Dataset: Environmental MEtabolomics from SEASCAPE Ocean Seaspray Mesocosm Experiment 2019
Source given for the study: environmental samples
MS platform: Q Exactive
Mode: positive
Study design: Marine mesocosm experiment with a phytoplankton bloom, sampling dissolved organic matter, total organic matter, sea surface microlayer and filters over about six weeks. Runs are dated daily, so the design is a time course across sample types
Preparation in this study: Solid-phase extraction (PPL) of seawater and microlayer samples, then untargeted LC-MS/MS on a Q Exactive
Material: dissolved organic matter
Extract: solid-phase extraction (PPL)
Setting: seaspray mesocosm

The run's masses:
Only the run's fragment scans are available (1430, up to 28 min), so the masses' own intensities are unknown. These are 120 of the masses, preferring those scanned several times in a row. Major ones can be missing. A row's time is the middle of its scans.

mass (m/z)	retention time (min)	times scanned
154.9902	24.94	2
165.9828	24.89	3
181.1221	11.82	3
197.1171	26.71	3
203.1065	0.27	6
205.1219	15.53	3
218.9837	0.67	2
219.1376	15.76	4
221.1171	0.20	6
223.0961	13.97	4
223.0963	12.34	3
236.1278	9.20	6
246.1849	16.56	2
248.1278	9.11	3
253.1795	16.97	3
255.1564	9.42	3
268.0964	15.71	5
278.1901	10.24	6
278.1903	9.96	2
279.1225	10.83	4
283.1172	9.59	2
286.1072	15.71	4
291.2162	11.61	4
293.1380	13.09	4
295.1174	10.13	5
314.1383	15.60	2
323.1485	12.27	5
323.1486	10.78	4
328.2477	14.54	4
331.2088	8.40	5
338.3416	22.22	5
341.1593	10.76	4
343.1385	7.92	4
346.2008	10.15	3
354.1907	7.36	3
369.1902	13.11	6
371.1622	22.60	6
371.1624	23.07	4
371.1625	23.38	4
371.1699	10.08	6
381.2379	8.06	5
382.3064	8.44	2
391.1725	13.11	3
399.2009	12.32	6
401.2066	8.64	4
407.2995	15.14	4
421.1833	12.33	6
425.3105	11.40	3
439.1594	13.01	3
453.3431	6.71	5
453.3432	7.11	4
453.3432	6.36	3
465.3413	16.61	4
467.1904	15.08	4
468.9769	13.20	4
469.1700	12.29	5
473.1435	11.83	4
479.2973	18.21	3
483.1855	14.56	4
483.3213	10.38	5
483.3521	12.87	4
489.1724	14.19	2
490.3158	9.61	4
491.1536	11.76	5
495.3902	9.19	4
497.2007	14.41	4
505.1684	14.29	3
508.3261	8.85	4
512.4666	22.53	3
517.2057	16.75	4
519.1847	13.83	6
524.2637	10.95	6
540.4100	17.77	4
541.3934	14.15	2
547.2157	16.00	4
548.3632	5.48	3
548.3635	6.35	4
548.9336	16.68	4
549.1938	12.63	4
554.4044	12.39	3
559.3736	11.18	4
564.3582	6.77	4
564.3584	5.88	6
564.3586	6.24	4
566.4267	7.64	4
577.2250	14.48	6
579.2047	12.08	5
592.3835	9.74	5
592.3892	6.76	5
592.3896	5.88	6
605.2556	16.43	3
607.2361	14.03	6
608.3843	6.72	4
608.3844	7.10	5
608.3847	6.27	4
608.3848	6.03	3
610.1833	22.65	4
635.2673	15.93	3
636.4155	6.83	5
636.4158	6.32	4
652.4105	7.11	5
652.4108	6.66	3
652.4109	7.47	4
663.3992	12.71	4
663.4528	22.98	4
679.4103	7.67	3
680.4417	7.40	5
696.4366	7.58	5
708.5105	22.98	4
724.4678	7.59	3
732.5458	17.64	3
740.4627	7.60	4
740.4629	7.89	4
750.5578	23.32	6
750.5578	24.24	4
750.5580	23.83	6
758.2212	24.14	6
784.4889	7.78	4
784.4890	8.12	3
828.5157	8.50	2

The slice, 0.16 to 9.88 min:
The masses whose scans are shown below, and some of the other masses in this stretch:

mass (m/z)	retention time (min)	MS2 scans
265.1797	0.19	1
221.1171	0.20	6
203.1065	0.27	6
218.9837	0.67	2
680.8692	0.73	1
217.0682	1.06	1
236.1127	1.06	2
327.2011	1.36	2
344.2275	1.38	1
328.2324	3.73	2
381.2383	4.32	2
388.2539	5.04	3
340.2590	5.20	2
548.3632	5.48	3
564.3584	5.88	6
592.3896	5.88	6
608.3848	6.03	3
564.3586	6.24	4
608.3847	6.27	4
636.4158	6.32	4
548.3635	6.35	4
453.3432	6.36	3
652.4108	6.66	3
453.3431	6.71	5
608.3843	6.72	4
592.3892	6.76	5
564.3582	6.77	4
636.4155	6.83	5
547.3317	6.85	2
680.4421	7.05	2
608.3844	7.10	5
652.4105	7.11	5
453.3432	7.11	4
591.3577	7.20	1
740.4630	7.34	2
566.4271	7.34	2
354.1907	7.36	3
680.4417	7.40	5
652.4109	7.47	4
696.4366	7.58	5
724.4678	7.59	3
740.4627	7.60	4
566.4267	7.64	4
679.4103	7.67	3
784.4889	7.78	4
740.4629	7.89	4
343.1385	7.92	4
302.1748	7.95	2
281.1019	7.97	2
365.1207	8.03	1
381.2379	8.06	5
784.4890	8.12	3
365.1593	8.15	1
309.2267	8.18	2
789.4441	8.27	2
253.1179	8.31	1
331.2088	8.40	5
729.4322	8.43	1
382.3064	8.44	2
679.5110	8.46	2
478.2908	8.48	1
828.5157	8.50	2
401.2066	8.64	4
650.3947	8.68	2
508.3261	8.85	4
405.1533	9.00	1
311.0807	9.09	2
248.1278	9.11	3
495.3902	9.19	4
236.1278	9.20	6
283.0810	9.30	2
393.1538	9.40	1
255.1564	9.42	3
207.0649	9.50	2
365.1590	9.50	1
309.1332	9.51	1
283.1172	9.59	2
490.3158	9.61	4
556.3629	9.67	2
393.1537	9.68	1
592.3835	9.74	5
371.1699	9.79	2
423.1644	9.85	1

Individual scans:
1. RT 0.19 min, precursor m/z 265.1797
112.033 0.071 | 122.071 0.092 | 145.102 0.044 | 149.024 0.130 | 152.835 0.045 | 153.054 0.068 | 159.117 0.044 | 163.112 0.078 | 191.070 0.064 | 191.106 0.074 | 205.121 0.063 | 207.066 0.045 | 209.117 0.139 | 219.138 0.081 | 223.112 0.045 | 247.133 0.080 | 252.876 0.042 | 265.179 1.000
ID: Ion formula probably C16H25O3+. This scan alone may not settle the call.
Peak assignments: 265.179: C16H25O3+ (precursor) | 219.138: C14H19O2+ (C2H6O lost) | 209.117: C12H17O3+ (C4H8 lost) | 205.121: C13H17O2+ (C3H8O lost) | 191.106: C12H15O2+ (C4H10O lost) | 163.112: C11H15O+ | 159.117: C12H15+ | 153.054: C8H9O3+ | 145.102: C11H13+
Ranked candidates for C16H24O3 [M+H]+: CCC=CCC1C(=O)C=CC1CC(=O)OC(C)CC, p=8% | Pestalotheol H, CC(C)=CCC1=CC2OC(C(C)(C)O)CC2CC1=O, p=5% | CCC=CCC1C(=O)C=CC1CC(=O)OCCCC, p=3% | none of these, p=84%

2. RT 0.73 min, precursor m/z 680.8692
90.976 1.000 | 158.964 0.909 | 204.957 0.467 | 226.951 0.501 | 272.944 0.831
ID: Reads as inorganic or metal-containing ion.

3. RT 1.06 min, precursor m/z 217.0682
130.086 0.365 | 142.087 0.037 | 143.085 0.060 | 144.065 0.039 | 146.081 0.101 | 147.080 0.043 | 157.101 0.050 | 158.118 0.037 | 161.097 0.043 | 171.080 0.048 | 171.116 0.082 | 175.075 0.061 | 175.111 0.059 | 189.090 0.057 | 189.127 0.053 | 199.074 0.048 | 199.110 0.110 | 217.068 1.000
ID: Ion formula probably C7H14NaO6+. This spectrum alone may not be enough to confirm it.

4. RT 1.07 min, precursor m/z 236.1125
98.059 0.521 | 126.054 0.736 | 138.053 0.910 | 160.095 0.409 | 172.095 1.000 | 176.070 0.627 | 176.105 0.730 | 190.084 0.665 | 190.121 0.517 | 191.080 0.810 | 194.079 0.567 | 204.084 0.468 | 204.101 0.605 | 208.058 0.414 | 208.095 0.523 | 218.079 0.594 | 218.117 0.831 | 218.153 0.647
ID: Ion formula probably C9H18NO6+. This ion alone may not settle the call.

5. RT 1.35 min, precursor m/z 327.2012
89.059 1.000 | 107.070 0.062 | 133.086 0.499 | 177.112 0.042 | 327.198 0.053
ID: [M+H]+ of C14H30O8: heptaethylene glycol, OCCOCCOCCOCCOCCOCCOCCO, or an isomer much like it. Likely class: Organooxygen compounds.
Peak assignments: 327.198: C14H31O8+ (precursor) | 177.112: C8H17O4+ | 133.086: C6H13O3+ | 107.070: C4H11O3+ | 89.059: C4H9O2+
Ranked candidates for C14H30O8 [M+H]+: heptaethylene glycol, OCCOCCOCCOCCOCCOCCOCCO, p=44% | none of these, p=56%

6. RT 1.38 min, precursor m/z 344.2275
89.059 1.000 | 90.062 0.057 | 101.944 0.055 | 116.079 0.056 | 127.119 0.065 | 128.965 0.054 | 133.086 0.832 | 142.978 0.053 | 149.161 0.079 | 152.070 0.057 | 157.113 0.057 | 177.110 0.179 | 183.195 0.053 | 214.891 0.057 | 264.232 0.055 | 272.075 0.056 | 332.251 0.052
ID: Comes out with scan 5, and together they fit one molecule, C14H30O8, as [M+H]+ there and [M+NH4]+ here. [M+NH4]+ of C14H30O8; best candidate, uncertain: heptaethylene glycol, OCCOCCOCCOCCOCCOCCOCCO. This ion alone may not settle the call.
Peak assignments: 152.070: C8H10NO2+ | 133.086: C6H13O3+ | 89.059: C4H9O2+

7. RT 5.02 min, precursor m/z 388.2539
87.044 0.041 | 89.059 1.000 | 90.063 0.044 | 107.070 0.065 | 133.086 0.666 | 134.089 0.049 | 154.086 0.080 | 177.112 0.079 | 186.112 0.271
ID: Ion formula C16H38NO9+; adduct and structure open. Likely class: Organooxygen compounds.
Peak assignments: 186.112: C9H16NO3+ | 177.112: C8H17O4+ | 154.086: C8H12NO2+ | 133.086: C6H13O3+ | 107.070: C4H11O3+ | 89.059: C4H9O2+ | 87.044: C4H7O2+

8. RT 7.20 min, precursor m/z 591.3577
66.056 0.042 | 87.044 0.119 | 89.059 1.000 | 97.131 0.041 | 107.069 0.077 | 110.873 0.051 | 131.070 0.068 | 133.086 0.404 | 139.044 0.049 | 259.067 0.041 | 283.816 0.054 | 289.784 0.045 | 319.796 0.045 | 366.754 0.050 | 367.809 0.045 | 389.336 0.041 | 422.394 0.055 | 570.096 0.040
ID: [M+H]+ of C26H54O14; a weak lead is HO-PEG13-OH, OCCOCCOCCOCCOCCOCCOCCOCCOCCOCCOCCOCCOCCO or something close to it. This ion alone may not settle the call.
Peak assignments: 133.086: C6H13O3+ | 131.070: C6H11O3+ | 107.069: C4H11O3+ | 89.059: C4H9O2+ | 87.044: C4H7O2+

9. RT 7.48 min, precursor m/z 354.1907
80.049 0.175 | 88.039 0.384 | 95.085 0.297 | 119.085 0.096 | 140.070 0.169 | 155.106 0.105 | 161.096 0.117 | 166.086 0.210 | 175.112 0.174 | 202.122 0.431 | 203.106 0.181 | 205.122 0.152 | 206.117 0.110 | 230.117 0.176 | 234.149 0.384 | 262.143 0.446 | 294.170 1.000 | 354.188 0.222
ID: C18H28NO6+; most likely C18H27NO6 as [M+H]+. No structure assigned.
Peak assignments: 354.188: C18H28NO6+ (precursor) | 294.170: C16H24NO4+ (C2H4O2 lost) | 262.143: C15H20NO3+ (C3H8O3 lost) | 234.149: C14H20NO2+ | 206.117: C12H16NO2+ | 205.122: C13H17O2+ | 203.106: C13H15O2+ | 202.122: C13H16NO+ | 175.112: C12H15O+ | 166.086: C9H12NO2+ | 161.096: C11H13O+ | 155.106: C9H15O2+ | 140.070: C7H10NO2+ | 119.085: C9H11+ | 95.085: C7H11+ | 88.039: C3H6NO2+ | 80.049: C5H6N+
Ranked candidates for C18H27NO6 [M+H]+: COC(=O)CC1C(C(C)=CC=CC(C)C(=O)OC)CNC1C(=O)OC (in silico), p=14% | none of these, p=86%

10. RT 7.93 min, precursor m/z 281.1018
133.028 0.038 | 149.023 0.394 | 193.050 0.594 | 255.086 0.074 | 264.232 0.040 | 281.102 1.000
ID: Ion formula probably C14H17O6+.
Peak assignments: 281.102: C14H17O6+ (precursor) | 255.086: C12H15O6+ (C2H2 lost) | 193.050: C10H9O4+ (C4H8O2 lost) | 149.023: C8H5O3+ | 133.028: C8H5O2+
Ranked candidates for C14H16O6 [M+H]+: O=C1OCCOCCOCCOC(=O)c2cccc1c2, p=26% | O=C1OCCOCCOCCOC(=O)c2ccccc21 (in silico), p=3% | none of these, p=71%

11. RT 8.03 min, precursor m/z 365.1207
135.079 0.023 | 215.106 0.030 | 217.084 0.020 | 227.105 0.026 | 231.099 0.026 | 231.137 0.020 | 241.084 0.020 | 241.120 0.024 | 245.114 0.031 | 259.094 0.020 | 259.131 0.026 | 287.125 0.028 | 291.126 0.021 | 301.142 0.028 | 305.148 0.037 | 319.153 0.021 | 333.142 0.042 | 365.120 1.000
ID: Ion formula probably C16H22NaO8+. This scan alone may not settle the call.
Peak assignments: 365.120: C16H22NaO8+ (precursor) | 287.125: C15H20NaO4+ (CH2O4 lost) | 259.131: C14H20NaO3+ | 259.094: C13H16NaO4+ | 245.114: C13H18NaO3+ | 241.120: C14H18NaO2+ | 241.084: C13H14NaO3+ | 231.099: C12H16NaO3+ | 227.105: C15H15O2+ | 217.084: C11H14NaO3+ | 215.106: C14H15O2+ | 135.079: C9H11O+

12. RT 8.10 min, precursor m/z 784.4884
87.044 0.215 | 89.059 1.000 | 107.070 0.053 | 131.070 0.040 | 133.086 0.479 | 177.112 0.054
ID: Likely HO-PEG17-OH, OCCOCCOCCOCCOCCOCCOCCOCCOCCOCCOCCOCCOCCOCCOCCOCCOCCO (C34H70O18, [M+NH4]+). Likely class: Organooxygen compounds.
Peak assignments: 177.112: C8H17O4+ from *CCOCCOCCOCCO | 133.086: C6H13O3+ from *CCOCCOCCO | 131.070: C6H11O3+ | 107.070: C4H11O3+ from *OCCOCCO | 89.059: C4H9O2+ from *CCOCCO | 87.044: C4H7O2+
Ranked candidates for C34H70O18 [M+NH4]+: HO-PEG17-OH, OCCOCCOCCOCCOCCOCCOCCOCCOCCOCCOCCOCCOCCOCCOCCOCCOCCO, p=86% | none of these, p=14%

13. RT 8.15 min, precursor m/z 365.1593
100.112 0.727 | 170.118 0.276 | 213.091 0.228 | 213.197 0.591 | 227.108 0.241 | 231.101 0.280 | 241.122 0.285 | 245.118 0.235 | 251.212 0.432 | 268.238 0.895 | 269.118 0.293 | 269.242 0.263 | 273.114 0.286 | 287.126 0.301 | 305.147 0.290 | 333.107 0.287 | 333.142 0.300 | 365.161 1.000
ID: Ion formula probably C19H25O7+. This scan alone may not settle the call.

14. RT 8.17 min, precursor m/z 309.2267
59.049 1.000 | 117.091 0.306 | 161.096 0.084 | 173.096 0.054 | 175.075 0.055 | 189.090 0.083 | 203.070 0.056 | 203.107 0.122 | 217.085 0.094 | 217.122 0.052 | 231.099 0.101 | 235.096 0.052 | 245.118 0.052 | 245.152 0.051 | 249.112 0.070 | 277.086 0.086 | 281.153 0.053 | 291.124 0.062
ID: C15H33O6+; most likely C15H32O6 as [M+H]+. No structure assigned. Likely class: Organooxygen compounds.
Peak assignments: 161.096: C11H13O+ | 117.091: C6H13O2+ | 59.049: C3H7O+
Ranked candidates for C15H32O6 [M+H]+: PPG (5), CC(O)COC(C)COC(C)COC(C)COC(C)CO, p=24% | none of these, p=76%

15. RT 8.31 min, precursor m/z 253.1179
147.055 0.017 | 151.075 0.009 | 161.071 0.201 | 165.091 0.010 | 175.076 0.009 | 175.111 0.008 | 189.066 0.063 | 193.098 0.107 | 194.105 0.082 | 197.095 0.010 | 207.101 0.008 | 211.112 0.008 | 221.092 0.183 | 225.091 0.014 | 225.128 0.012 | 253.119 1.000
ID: C12H17N2O4+; most likely C12H16N2O4 as [M+H]+. No structure assigned.
Peak assignments: 253.119: C12H17N2O4+ (precursor) | 221.092: C11H13N2O3+ (CH4O lost) | 194.105: C10H14N2O2+• | 189.066: C10H9N2O2+ | 175.076: C11H11O2+ (CH6N2O2 lost) | 165.091: C10H13O2+ (C2H4N2O2 lost) | 161.071: C9H9N2O+ (C3H8O3 lost) | 151.075: C9H11O2+ | 147.055: C8H7N2O+
Ranked candidates for C12H16N2O4 [M+H]+: methyl 3-[5-(3-methoxy-3-oxopropyl)pyrazin-2-yl]propanoate, COC(=O)CCc1cnc(CCC(=O)OC)cn1, p=11% | none of these, p=89%

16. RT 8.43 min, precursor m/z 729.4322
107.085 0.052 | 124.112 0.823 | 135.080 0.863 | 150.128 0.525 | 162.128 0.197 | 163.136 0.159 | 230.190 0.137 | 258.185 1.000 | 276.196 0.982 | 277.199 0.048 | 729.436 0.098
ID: By mass alone: 162.128 C11H16N+, 150.128 C10H16N+, 135.080 C9H11O+, 124.112 C8H14N+, 107.085 C8H11+. Ranked ion formulas (unconfirmed): C40H61N2O10+ 0.10. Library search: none.

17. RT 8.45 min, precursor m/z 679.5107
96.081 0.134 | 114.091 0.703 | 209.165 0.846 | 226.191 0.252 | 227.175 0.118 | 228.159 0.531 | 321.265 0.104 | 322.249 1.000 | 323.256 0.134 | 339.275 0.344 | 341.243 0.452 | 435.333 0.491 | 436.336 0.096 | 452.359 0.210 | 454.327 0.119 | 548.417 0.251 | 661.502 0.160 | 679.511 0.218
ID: Ion formula probably C36H67N6O6+. This scan alone may not settle the call.
Peak assignments: 679.511: C36H67N6O6+ (precursor) | 548.417: C30H54N5O4+ | 454.327: C24H44N3O5+ | 452.359: C24H46N5O3+ | 435.333: C24H43N4O3+ | 341.243: C18H33N2O4+ | 339.275: C18H35N4O2+ | 323.256: C18H33N3O2+• | 322.249: C18H32N3O2+ | 321.265: C18H33N4O+ | 228.159: C12H22NO3+ | 227.175: C12H23N2O2+ | 226.191: C12H24N3O+ | 209.165: C12H21N2O+ | 114.091: C6H12NO+ | 96.081: C6H10N+

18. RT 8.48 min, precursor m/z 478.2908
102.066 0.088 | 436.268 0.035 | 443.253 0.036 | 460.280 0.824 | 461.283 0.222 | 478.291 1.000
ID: C25H40N3O6+; most likely C25H39N3O6 as [M+H]+. No structure assigned.
Peak assignments: 478.291: C25H40N3O6+ (precursor) | 460.280: C25H38N3O5+ (H2O lost) | 443.253: C25H35N2O5+ (H2O + NH3 lost) | 436.268: C24H38NO6+ (CH2N2 lost) | 102.066: C3H8N3O+

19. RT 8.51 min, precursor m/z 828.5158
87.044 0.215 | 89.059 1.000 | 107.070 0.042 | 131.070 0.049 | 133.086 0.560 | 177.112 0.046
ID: [M+NH4]+ of C36H74O19; best candidate, uncertain: OCCOCCOCCOCCOCCOCCOCCOCCOCCOCCOCCOCCOCCOCCOCCOCCOCCOCCO. Likely class: Organooxygen compounds.
Peak assignments: 177.112: C8H17O4+ | 133.086: C6H13O3+ | 131.070: C6H11O3+ | 107.070: C4H11O3+ | 89.059: C4H9O2+ | 87.044: C4H7O2+
Ranked candidates for C36H74O19 [M+NH4]+: OCCOCCOCCOCCOCCOCCOCCOCCOCCOCCOCCOCCOCCOCCOCCOCCOCCOCCO, p=70% | none of these, p=30%

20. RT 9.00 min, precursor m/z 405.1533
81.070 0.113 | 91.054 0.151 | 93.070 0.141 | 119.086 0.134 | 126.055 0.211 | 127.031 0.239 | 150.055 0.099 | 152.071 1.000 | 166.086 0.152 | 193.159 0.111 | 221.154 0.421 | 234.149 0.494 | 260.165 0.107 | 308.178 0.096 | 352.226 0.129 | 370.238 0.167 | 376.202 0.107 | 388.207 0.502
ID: By mass alone: 166.086 C9H12NO2+, 152.071 C8H10NO2+, 126.055 C6H8NO2+, 119.086 C9H11+, 93.070 C7H9+, 91.054 C7H7+, 81.070 C6H9+. Formula: undetermined. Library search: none.

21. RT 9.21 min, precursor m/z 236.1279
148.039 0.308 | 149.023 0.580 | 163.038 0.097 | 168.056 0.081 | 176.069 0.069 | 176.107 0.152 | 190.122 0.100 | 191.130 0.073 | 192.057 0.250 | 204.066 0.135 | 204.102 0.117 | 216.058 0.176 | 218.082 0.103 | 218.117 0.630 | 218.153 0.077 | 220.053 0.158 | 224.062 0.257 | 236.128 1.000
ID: C13H18NO3+; most likely C13H17NO3 as [M+H]+. No structure assigned. This scan alone may not settle the call.
Peak assignments: 236.128: C13H18NO3+ (precursor) | 218.117: C13H16NO2+ (H2O lost) | 204.102: C12H14NO2+ (CH4O lost) | 191.130: C12H17NO+• | 190.122: C12H16NO+ (CH2O2 lost) | 176.107: C11H14NO+ (C2H4O2 lost) | 168.056: C12H8O+• | 163.038: C9H7O3+ (C4H11N lost) | 149.023: C8H5O3+ (C5H13N lost) | 148.039: C8H6NO2+ (C5H12O lost)

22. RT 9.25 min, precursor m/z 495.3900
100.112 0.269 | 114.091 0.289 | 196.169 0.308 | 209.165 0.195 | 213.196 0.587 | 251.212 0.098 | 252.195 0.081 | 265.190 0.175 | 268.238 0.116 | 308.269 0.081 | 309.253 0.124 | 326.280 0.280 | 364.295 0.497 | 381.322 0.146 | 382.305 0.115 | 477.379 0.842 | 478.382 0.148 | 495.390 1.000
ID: C27H51N4O4+; most likely C27H50N4O4 as [M+H]+. No structure assigned. Likely class: Lactams.
Peak assignments: 495.390: C27H51N4O4+ (precursor) | 477.379: C27H49N4O3+ (H2O lost) | 381.322: C21H41N4O2+ | 364.295: C21H38N3O2+ | 326.280: C18H36N3O2+ | 309.253: C18H33N2O2+ | 308.269: C18H34N3O+ | 268.238: C15H30N3O+ | 265.190: C15H25N2O2+ | 252.195: C15H26NO2+ | 251.212: C15H27N2O+ | 213.196: C12H25N2O+ | 209.165: C12H21N2O+ | 196.169: C12H22NO+ | 114.091: C6H12NO+ | 100.112: C6H14N+

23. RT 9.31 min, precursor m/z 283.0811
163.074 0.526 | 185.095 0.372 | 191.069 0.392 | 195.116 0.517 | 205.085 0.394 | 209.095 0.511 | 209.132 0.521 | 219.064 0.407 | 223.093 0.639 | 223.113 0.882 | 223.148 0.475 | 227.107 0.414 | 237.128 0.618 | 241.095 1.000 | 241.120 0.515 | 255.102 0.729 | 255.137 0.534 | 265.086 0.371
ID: Ion formula C13H15O7+; adduct and structure open. This scan alone may not settle the call.

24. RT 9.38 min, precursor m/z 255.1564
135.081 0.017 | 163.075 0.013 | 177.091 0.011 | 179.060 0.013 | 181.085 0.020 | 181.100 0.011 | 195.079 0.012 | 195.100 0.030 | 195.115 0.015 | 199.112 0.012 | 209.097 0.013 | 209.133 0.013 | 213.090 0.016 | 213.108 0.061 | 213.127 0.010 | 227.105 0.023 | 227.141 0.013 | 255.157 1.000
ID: Precursor loses C3H6 to 213.108. Formula: undetermined. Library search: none.

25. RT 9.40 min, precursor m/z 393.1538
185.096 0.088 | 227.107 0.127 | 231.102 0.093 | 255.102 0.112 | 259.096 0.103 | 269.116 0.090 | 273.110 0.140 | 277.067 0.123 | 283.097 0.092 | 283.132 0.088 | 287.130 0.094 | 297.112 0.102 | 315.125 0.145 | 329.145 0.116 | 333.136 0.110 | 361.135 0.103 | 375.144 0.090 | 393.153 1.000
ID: Ion formula probably C20H25O8+.
Peak assignments: 393.153: C20H25O8+ (precursor) | 375.144: C20H23O7+ (H2O lost) | 297.112: C18H17O4+ | 283.132: C18H19O3+ | 269.116: C17H17O3+ | 259.096: C15H15O4+ | 231.102: C14H15O3+ | 227.107: C15H15O2+ | 185.096: C13H13O+

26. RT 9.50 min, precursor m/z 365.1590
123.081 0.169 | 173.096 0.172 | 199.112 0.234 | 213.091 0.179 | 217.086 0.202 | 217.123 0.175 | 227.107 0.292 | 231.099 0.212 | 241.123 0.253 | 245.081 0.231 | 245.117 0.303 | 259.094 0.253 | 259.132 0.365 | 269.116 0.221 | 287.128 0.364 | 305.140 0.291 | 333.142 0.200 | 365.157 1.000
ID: C19H25O7+; most likely C19H24O7 as [M+H]+. No structure assigned.
Peak assignments: 365.157: C19H25O7+ (precursor) | 287.128: C17H19O4+ (C2H6O3 lost) | 269.116: C17H17O3+ | 259.132: C16H19O3+ | 245.117: C15H17O3+ | 245.081: C14H13O4+ | 227.107: C15H15O2+ | 217.123: C14H17O2+ | 217.086: C13H13O3+ | 213.091: C14H13O2+ | 199.112: C14H15O+ | 173.096: C12H13O+ | 123.081: C8H11O+

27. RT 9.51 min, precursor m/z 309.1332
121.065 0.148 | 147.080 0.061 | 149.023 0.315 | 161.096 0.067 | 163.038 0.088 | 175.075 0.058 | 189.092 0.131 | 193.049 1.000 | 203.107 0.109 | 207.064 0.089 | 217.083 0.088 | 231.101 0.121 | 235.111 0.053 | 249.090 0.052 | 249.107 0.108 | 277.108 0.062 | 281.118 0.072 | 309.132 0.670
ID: Ion formula C16H21O6+; adduct and structure open.
Peak assignments: 309.132: C16H21O6+ (precursor) | 231.101: C14H15O3+ (C2H6O3 lost) | 207.064: C11H11O4+ | 203.107: C13H15O2+ | 193.049: C10H9O4+ | 189.092: C12H13O2+ | 175.075: C11H11O2+ | 163.038: C9H7O3+ | 161.096: C11H13O+ | 149.023: C8H5O3+ | 147.080: C10H11O+ | 121.065: C8H9O+

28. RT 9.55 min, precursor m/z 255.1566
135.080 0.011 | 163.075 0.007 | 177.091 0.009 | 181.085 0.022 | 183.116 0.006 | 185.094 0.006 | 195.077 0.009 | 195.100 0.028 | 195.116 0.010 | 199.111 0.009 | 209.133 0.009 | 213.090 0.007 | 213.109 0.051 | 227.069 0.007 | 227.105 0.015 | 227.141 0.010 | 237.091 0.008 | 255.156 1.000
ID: Precursor loses C3H6 to 213.109. By mass alone: 135.080 C9H11O+. Formula: undetermined. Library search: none.

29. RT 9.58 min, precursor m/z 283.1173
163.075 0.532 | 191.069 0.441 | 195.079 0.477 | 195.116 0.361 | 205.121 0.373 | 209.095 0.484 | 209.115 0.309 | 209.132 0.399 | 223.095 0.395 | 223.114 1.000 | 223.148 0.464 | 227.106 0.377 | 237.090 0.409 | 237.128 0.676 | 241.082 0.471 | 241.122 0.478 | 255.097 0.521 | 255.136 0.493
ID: Ion formula probably C14H19O6+. This scan alone may not settle the call.

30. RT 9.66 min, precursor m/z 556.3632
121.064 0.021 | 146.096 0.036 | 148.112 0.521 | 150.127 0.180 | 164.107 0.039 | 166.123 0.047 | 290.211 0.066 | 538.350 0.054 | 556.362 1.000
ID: The ion is best explained as C33H50NO6+.
Peak assignments: 556.362: C33H50NO6+ (precursor) | 290.211: C18H28NO2+ | 166.123: C10H16NO+ | 164.107: C10H14NO+ | 150.127: C10H16N+ | 148.112: C10H14N+ | 146.096: C10H12N+ | 121.064: C8H9O+

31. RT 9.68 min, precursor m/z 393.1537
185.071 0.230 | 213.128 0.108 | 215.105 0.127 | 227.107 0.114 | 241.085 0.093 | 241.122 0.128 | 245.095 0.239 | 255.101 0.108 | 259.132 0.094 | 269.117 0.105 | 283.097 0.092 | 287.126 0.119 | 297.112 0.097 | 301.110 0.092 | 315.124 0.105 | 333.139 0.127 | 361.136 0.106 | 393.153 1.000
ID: Ion formula probably C20H25O8+. This scan alone may not settle the call.
Peak assignments: 393.153: C20H25O8+ (precursor) | 297.112: C18H17O4+ | 287.126: C17H19O4+ | 283.097: C17H15O4+ | 269.117: C17H17O3+ | 259.132: C16H19O3+ | 255.101: C16H15O3+ | 241.122: C16H17O2+ | 241.085: C15H13O3+ | 227.107: C15H15O2+ | 213.128: C15H17O+

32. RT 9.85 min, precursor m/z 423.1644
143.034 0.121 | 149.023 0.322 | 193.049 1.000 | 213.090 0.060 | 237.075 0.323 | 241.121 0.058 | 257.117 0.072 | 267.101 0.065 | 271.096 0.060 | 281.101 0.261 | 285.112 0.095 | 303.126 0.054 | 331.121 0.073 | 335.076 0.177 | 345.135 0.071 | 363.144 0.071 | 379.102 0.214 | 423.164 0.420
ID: Ion formula probably C21H27O9+.
Peak assignments: 423.164: C21H27O9+ (precursor) | 379.102: C18H19O9+ (C3H8 lost) | 363.144: C19H23O7+ (C2H4O2 lost) | 335.076: C16H15O8+ (C5H12O lost) | 285.112: C17H17O4+ | 281.101: C14H17O6+ | 271.096: C16H15O4+ | 257.117: C16H17O3+ | 241.121: C16H17O2+ | 237.075: C12H13O5+ | 213.090: C14H13O2+ | 193.049: C10H9O4+ | 149.023: C8H5O3+ | 143.034: C6H7O4+

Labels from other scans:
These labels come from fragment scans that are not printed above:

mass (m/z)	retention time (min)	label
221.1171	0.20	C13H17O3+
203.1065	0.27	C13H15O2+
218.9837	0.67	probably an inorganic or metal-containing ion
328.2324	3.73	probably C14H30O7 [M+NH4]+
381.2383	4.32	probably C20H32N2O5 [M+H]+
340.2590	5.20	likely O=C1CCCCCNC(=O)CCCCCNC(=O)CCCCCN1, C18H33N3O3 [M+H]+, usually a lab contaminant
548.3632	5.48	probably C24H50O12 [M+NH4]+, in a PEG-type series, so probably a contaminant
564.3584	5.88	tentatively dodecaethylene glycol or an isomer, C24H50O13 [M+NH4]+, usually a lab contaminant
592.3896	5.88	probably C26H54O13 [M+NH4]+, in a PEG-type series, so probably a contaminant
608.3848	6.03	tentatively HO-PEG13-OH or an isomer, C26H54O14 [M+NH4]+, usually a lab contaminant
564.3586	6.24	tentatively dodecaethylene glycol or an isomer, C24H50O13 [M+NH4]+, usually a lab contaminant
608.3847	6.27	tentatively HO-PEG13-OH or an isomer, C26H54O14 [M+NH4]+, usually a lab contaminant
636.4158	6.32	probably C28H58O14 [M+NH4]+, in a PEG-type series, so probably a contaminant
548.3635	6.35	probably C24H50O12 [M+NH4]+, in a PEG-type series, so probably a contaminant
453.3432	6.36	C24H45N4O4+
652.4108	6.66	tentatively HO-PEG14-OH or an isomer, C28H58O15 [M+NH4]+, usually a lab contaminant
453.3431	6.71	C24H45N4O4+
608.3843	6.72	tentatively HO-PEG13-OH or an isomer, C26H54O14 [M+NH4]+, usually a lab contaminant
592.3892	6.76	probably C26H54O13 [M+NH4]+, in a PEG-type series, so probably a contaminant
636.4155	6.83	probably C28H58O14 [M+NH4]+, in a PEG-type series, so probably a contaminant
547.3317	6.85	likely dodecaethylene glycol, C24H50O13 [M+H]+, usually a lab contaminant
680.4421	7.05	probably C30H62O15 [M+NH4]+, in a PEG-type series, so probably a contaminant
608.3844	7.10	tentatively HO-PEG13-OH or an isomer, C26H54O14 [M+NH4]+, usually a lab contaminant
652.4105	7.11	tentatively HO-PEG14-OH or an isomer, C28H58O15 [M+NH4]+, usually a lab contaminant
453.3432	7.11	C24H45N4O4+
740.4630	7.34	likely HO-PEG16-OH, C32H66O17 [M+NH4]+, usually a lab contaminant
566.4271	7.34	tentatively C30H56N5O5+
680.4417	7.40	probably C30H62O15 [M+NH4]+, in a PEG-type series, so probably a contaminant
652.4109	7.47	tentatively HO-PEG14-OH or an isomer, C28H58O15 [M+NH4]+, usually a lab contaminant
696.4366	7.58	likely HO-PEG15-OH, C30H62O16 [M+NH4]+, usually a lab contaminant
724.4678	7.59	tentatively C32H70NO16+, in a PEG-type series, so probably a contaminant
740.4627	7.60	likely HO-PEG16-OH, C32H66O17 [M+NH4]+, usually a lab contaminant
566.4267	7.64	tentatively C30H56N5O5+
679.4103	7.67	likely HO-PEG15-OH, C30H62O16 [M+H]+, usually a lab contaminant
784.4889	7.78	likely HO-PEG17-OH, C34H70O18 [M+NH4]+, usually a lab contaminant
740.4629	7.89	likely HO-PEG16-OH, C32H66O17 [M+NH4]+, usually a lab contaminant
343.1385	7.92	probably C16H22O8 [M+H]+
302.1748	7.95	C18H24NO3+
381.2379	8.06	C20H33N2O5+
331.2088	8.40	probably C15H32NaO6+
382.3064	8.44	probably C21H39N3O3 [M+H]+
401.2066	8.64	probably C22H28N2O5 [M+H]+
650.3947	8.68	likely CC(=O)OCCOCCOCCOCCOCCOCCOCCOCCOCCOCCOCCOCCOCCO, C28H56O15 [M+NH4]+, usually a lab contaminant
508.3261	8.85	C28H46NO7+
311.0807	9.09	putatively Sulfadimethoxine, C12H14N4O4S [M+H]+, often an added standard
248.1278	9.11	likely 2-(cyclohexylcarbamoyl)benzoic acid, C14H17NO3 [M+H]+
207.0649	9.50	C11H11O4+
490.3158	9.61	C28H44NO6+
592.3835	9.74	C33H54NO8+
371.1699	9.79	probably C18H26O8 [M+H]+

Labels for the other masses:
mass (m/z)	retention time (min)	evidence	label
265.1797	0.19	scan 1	tentatively C16H25O3+
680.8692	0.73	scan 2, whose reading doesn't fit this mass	unknown
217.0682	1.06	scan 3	tentatively C7H14NaO6+
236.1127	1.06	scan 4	tentatively C9H18NO6+
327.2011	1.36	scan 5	heptaethylene glycol or an isomer, C14H30O8 [M+H]+, usually a lab contaminant
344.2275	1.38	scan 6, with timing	probably [M+NH4]+ of the molecule that gives 327.2011 (heptaethylene glycol or an isomer), usually a lab contaminant
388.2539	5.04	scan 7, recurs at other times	C16H38NO9+ (perhaps background, or a peak's tail)
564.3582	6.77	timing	probably [M+NH4]+ of the molecule that gives 547.3317 (likely dodecaethylene glycol), usually a lab contaminant
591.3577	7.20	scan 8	tentatively HO-PEG13-OH or an isomer, C26H54O14 [M+H]+, usually a lab contaminant
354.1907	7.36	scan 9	probably C18H27NO6 [M+H]+
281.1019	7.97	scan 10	tentatively C14H17O6+
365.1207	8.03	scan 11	tentatively C16H22NaO8+
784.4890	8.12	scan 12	likely HO-PEG17-OH, C34H70O18 [M+NH4]+, usually a lab contaminant
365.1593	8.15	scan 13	tentatively C19H25O7+
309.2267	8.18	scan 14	probably C15H32O6 [M+H]+
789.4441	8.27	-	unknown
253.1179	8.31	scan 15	probably C12H16N2O4 [M+H]+
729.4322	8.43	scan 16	unknown
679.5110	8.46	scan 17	tentatively C36H67N6O6+
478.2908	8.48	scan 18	probably C25H39N3O6 [M+H]+
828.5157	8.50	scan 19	tentatively OCCOCCOCCOCCOCCOCCOCCOCCOCCOCCOCCOCCOCCOCCOCCOCCOCCOCCO, C36H74O19 [M+NH4]+, usually a lab contaminant
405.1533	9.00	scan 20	unknown
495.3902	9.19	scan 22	probably C27H50N4O4 [M+H]+
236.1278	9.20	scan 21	probably C13H17NO3 [M+H]+
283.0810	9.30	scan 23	probably C13H15O7+
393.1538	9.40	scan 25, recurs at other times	tentatively C20H25O8+ (perhaps background, or a peak's tail)
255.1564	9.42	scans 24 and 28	unknown
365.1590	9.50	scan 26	probably C19H24O7 [M+H]+
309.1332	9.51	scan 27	C16H21O6+
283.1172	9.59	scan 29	tentatively C14H19O6+
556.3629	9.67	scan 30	C33H50NO6+
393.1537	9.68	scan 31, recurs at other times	tentatively C20H25O8+ (perhaps background, or a peak's tail)
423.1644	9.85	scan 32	tentatively C21H27O9+

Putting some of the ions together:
- At 1.36 min, 2 masses probably come from one molecule, heptaethylene glycol or an isomer (C14H30O8), usually a lab contaminant: 327.2011 [M+H]+ and 344.2275 [M+NH4]+.
- At 6.85 min, 2 masses probably come from one molecule, likely dodecaethylene glycol (C24H50O13), usually a lab contaminant: 547.3317 [M+H]+ and 564.3582 [M+NH4]+.